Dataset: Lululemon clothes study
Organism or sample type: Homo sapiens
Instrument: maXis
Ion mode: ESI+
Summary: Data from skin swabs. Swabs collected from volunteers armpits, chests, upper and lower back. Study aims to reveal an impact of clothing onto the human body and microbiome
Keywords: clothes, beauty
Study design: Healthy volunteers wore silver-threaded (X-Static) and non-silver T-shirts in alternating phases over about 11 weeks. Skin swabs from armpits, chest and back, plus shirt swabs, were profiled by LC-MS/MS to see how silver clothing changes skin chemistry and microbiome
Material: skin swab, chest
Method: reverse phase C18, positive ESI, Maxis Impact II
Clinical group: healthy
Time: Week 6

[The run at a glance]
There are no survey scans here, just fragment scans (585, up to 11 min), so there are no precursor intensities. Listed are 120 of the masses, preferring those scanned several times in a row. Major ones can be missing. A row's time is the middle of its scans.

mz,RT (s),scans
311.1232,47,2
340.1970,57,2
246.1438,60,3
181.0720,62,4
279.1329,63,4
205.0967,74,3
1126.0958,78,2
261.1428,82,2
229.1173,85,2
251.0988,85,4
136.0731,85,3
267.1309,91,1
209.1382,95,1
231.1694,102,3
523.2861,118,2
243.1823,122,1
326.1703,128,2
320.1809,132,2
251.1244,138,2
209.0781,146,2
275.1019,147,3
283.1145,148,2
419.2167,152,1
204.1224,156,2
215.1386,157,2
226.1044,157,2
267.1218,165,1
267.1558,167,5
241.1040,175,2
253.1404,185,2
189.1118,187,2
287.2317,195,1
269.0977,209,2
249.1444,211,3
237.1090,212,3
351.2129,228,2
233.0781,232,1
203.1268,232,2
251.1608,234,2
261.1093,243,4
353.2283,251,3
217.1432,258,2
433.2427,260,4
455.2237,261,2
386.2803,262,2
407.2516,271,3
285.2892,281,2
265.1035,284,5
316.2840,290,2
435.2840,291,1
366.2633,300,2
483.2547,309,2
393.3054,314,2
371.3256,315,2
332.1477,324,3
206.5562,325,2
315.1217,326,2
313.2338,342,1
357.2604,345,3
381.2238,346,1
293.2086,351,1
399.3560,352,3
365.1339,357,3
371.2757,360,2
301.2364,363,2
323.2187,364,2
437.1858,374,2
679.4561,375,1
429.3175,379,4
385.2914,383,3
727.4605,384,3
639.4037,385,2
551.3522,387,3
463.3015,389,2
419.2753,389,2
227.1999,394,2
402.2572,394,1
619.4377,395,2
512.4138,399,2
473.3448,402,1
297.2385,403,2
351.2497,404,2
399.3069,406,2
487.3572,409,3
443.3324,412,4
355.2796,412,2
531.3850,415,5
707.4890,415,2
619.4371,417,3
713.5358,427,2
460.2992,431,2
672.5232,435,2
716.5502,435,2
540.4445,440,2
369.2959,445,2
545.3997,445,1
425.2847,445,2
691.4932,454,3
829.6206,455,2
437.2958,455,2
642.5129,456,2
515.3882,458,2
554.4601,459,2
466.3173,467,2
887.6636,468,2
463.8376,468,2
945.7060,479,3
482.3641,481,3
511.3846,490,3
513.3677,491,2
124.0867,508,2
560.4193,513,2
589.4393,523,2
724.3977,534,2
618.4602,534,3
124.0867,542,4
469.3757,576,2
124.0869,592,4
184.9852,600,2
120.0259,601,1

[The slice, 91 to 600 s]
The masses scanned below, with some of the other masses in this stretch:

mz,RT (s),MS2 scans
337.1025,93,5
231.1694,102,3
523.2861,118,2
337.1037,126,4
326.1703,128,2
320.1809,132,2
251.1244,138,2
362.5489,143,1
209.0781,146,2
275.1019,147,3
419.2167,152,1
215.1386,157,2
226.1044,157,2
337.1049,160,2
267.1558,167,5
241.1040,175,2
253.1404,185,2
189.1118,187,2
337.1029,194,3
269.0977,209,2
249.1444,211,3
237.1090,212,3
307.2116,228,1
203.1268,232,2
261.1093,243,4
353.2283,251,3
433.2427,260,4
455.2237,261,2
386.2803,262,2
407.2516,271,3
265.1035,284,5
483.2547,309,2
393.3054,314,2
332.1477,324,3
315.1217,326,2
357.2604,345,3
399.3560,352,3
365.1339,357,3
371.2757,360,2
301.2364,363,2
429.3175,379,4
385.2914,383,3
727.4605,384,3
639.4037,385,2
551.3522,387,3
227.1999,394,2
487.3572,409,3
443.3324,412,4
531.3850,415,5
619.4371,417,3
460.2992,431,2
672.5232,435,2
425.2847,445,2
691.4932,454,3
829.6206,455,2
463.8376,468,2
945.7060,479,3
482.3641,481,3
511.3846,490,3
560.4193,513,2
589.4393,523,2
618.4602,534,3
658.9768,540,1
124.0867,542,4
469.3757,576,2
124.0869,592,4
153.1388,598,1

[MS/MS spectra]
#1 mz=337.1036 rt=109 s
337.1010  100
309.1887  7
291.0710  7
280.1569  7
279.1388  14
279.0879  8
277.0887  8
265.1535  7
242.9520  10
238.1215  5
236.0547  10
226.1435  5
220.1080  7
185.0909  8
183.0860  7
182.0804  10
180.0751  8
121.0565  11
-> Best ion formula, uncertain: C18H18NaO5+. This ion alone may not settle the call.

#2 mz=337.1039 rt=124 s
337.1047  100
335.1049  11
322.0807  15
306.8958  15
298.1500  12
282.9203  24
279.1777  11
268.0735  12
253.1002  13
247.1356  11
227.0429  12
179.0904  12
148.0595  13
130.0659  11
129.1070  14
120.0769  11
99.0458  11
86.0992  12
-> Best ion formula, uncertain: C18H18NaO5+. This ion alone may not settle the call.

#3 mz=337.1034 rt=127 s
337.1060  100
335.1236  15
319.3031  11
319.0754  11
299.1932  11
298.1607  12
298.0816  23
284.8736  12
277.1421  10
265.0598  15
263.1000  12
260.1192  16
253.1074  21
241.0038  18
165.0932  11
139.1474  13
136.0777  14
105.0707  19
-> Best ion formula, uncertain: C18H18NaO5+. This ion alone may not settle the call.

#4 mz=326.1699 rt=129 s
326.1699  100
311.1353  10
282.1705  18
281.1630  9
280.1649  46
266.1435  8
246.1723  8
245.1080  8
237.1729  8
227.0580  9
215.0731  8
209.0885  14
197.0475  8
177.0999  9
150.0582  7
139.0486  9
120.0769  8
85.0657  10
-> Best ion formula, uncertain: C15H24N3O5+. A better scan would help confirm this.

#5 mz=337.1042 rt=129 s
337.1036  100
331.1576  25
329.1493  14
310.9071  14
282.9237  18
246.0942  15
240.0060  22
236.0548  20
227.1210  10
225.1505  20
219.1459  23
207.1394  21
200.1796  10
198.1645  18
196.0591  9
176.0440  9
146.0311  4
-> Best ion formula, uncertain: C18H18NaO5+. This ion alone may not settle the call. Much of the strong signal is not assigned to this ion.

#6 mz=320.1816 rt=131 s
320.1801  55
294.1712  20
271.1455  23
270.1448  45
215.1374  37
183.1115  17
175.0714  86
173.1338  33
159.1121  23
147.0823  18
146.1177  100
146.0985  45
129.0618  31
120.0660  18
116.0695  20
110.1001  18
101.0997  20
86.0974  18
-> C13H26N3O6+; most likely C13H25N3O6 as [M+H]+. No structure assigned. A better scan would help confirm this.
Peak formulas, by exact mass: 86.0974: C5H12N+; 116.0695: C5H10NO2+; 120.0660: C4H10NO3+; 146.1177: C7H16NO2+; 147.0823: C10H11O+; 159.1121: C7H15N2O2+; 175.0714: C6H11N2O4+; 183.1115: C9H15N2O2+; 215.1374: C10H19N2O3+; 270.1448: C12H20N3O4+; 320.1801: precursor
Possible structures for C13H25N3O6 [M+H]+ (probability): COC(=O)C(CC(C)C)NC(=O)C(CO)NC(=O)C(N)CO (in silico): 0.17; CCC(C)C(NC(=O)C(CO)NC(=O)C(N)CO)C(=O)OC (in silico): 0.03; not listed: 0.80

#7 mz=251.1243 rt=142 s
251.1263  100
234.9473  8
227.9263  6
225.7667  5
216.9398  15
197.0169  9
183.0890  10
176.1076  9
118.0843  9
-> Best ion formula, uncertain: C12H20NaO4+. A better scan would help confirm this.

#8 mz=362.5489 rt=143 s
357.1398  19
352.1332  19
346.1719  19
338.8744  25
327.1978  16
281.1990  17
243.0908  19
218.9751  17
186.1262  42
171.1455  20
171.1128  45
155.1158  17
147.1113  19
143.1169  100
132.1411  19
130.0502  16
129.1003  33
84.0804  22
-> Small ions: 147.1113 C6H15N2O2+, 84.0804 C5H10N+. No formula scored well. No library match.

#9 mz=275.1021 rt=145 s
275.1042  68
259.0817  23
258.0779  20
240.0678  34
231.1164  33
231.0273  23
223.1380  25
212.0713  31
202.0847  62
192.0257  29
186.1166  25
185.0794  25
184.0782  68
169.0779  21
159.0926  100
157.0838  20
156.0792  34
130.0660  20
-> C14H15N2O4+; most likely C14H14N2O4 as [M+H]+. No structure assigned. A better scan would help confirm this.
Peak formulas, by exact mass: 130.0660: C9H8N+; 156.0792: C11H10N+; 159.0926: C10H11N2+; 169.0779: C11H9N2+; 202.0847: C12H12NO2+ (loss of C2H3NO2); 212.0713: C13H10NO2+ (loss of CH5NO2); 240.0678: C14H10NO3+ (loss of H2O + NH3); 258.0779: C14H12NO4+ (loss of NH3); 275.1042: precursor
Possible structures for C14H14N2O4 [M+H]+ (probability): CC1(C(=O)O)NC(C(=O)O)Cc2c1[nH]c1ccccc21: 0.14; O=C(O)CC1NC(C(=O)O)Cc2c1[nH]c1ccccc21 (in silico): 0.10; not listed: 0.76

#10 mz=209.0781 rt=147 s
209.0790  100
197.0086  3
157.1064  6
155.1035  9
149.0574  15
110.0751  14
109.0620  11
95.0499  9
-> Best ion formula, uncertain: C9H14NaO4+.
Peak formulas, by exact mass: 95.0499: C6H7O+; 109.0620: C5H10NaO+; 149.0574: C7H10NaO2+ (loss of C2H4O2); 209.0790: precursor
Possible structures for C9H14O4 [M+Na]+ (probability): 6-acetyloxy-4-methylhex-4-enoic acid, CC(=O)OCC=C(C)CCC(=O)O: 0.11; CC(=O)OCC1C(C(=O)O)C1(C)C: 0.03; not listed: 0.86

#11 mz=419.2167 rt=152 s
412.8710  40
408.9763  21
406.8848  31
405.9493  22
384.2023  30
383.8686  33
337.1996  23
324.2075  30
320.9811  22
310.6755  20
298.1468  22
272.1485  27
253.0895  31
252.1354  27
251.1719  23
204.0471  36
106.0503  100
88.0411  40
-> Small ions: 88.0411 C3H6NO2+. No formula scored well. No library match.

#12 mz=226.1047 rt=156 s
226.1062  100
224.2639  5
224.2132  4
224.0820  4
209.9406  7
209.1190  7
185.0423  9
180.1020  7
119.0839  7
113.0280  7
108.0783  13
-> The ion is C9H17NNaO4+. This ion alone may not settle the call.

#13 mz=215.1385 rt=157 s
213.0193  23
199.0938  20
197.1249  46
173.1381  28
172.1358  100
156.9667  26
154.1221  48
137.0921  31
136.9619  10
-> The ion is C10H19N2O3+. A better scan would help confirm this.

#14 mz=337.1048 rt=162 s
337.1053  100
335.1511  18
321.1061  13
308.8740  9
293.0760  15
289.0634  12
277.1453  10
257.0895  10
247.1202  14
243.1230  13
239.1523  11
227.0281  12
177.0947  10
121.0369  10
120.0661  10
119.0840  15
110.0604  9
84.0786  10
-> Best ion formula, uncertain: C18H18NaO5+. This ion alone may not settle the call.

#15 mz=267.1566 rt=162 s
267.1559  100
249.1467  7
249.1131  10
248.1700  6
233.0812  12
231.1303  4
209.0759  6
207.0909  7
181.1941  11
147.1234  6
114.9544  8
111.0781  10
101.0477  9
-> Best ion formula, uncertain: C15H23O4+. A better scan would help confirm this.

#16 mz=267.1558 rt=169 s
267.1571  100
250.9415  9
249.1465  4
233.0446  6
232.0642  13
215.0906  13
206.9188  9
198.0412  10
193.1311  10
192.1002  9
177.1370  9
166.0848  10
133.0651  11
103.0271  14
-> Best ion formula, uncertain: C15H23O4+. A better scan would help confirm this.

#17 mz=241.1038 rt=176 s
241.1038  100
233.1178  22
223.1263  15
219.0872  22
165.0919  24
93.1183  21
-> Best ion formula, uncertain: C10H18NaO5+. This ion alone may not settle the call.

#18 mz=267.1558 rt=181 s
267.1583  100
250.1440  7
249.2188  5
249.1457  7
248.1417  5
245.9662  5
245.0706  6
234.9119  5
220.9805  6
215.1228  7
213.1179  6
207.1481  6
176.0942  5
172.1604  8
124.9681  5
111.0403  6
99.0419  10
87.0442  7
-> Best ion formula, uncertain: C15H23O4+. A better scan would help confirm this.

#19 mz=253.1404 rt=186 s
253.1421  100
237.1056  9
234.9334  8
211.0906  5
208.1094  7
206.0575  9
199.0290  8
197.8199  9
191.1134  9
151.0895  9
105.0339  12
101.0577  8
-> Best ion formula, uncertain: C12H22NaO4+. A better scan would help confirm this.

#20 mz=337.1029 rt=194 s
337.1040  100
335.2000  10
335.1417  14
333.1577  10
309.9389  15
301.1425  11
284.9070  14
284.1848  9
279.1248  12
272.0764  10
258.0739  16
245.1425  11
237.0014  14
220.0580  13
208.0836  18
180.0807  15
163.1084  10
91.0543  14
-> Best ion formula, uncertain: C18H18NaO5+. This ion alone may not settle the call.

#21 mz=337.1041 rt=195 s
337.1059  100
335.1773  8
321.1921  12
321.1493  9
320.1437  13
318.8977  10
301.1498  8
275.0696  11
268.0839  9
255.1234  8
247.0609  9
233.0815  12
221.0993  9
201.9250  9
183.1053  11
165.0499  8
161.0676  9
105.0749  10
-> Best ion formula, uncertain: C18H18NaO5+. This ion alone may not settle the call.

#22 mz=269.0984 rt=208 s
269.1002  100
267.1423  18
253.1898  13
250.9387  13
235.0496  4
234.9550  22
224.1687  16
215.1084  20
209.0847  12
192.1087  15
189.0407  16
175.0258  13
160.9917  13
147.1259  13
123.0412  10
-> Precursor loses C6H10O4 to 123.0412. No formula scored well. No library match.

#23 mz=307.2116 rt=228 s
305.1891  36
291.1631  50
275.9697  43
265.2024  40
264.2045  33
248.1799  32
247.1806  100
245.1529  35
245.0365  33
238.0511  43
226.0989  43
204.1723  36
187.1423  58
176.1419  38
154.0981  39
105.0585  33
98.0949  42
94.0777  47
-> Precursor loses C2H2O to 265.2024, HNCO to 264.2045. Small ions: 98.0949 C6H12N+. No formula scored well. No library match.

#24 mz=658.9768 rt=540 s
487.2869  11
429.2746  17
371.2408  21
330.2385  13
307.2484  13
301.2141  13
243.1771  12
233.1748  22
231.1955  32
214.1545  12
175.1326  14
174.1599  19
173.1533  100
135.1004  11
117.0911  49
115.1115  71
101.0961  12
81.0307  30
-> Small ions: 174.1599 C8H20N3O+, 135.1004 C6H15O3+. No formula scored well. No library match.

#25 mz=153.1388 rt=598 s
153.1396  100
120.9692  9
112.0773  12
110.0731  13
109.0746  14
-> Best ion formula, uncertain: C9H17N2+.

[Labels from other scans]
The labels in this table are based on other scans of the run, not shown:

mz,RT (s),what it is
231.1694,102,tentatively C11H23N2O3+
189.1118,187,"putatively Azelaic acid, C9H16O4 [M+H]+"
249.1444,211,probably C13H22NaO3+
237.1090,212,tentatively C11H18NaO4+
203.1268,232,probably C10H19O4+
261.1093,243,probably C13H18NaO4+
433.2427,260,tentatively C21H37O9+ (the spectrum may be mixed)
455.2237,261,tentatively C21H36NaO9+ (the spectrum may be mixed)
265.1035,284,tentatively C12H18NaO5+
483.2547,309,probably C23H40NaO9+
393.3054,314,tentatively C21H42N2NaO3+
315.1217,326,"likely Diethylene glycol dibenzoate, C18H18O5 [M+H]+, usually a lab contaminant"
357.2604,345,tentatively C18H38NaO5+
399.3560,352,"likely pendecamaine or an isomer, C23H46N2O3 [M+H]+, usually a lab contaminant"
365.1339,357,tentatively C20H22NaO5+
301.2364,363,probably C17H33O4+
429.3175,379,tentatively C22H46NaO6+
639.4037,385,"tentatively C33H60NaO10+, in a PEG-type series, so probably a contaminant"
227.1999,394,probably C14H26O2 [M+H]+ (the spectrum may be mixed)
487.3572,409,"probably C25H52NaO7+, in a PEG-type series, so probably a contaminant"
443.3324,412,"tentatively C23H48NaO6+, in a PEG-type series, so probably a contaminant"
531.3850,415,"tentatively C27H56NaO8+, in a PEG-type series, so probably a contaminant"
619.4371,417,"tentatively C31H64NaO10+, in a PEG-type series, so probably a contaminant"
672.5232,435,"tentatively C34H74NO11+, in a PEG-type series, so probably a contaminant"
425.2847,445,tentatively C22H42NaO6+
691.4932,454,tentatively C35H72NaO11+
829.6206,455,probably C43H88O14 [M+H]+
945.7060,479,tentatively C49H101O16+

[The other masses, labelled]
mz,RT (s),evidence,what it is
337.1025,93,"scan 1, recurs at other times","tentatively C18H18NaO5+ (perhaps background, or a peak's tail)"
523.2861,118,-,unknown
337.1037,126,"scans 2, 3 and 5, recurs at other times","tentatively C18H18NaO5+ (perhaps background, or a peak's tail)"
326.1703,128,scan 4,tentatively C15H24N3O5+
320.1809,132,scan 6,probably C13H25N3O6 [M+H]+
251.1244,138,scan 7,tentatively C12H20NaO4+
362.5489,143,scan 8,unknown
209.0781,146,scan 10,tentatively C9H14NaO4+
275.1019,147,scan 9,probably C14H14N2O4 [M+H]+
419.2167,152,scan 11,unknown
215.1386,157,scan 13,probably C10H19N2O3+
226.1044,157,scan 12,probably C9H17NNaO4+
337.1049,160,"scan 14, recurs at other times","tentatively C18H18NaO5+ (perhaps background, or a peak's tail)"
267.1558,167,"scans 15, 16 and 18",tentatively C15H23O4+
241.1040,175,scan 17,tentatively C10H18NaO5+
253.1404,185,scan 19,tentatively C12H22NaO4+
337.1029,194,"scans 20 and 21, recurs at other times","tentatively C18H18NaO5+ (perhaps background, or a peak's tail)"
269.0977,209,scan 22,unknown
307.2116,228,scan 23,unknown
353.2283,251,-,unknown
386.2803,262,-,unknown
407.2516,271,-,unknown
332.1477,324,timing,"probably [M+NH4]+ of the molecule that gives 315.1217 (likely Diethylene glycol dibenzoate), usually a lab contaminant"
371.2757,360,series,"likely an ethoxylated polymer, one of a series 44.026 Da apart in neutral mass"
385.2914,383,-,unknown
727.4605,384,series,"likely an ethoxylated polymer, one of a series 44.026 Da apart in neutral mass"
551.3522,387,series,"likely an ethoxylated polymer, one of a series 44.026 Da apart in neutral mass"
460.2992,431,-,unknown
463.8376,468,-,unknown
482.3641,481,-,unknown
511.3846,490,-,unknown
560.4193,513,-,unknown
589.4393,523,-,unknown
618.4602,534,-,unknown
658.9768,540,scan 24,unknown
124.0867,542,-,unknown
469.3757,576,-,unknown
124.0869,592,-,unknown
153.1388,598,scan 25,tentatively C9H17N2+

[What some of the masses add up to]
- At 326 s, 2 masses probably come from one molecule, likely Diethylene glycol dibenzoate (C18H18O5), usually a lab contaminant: 315.1217 [M+H]+ and 332.1477 [M+NH4]+.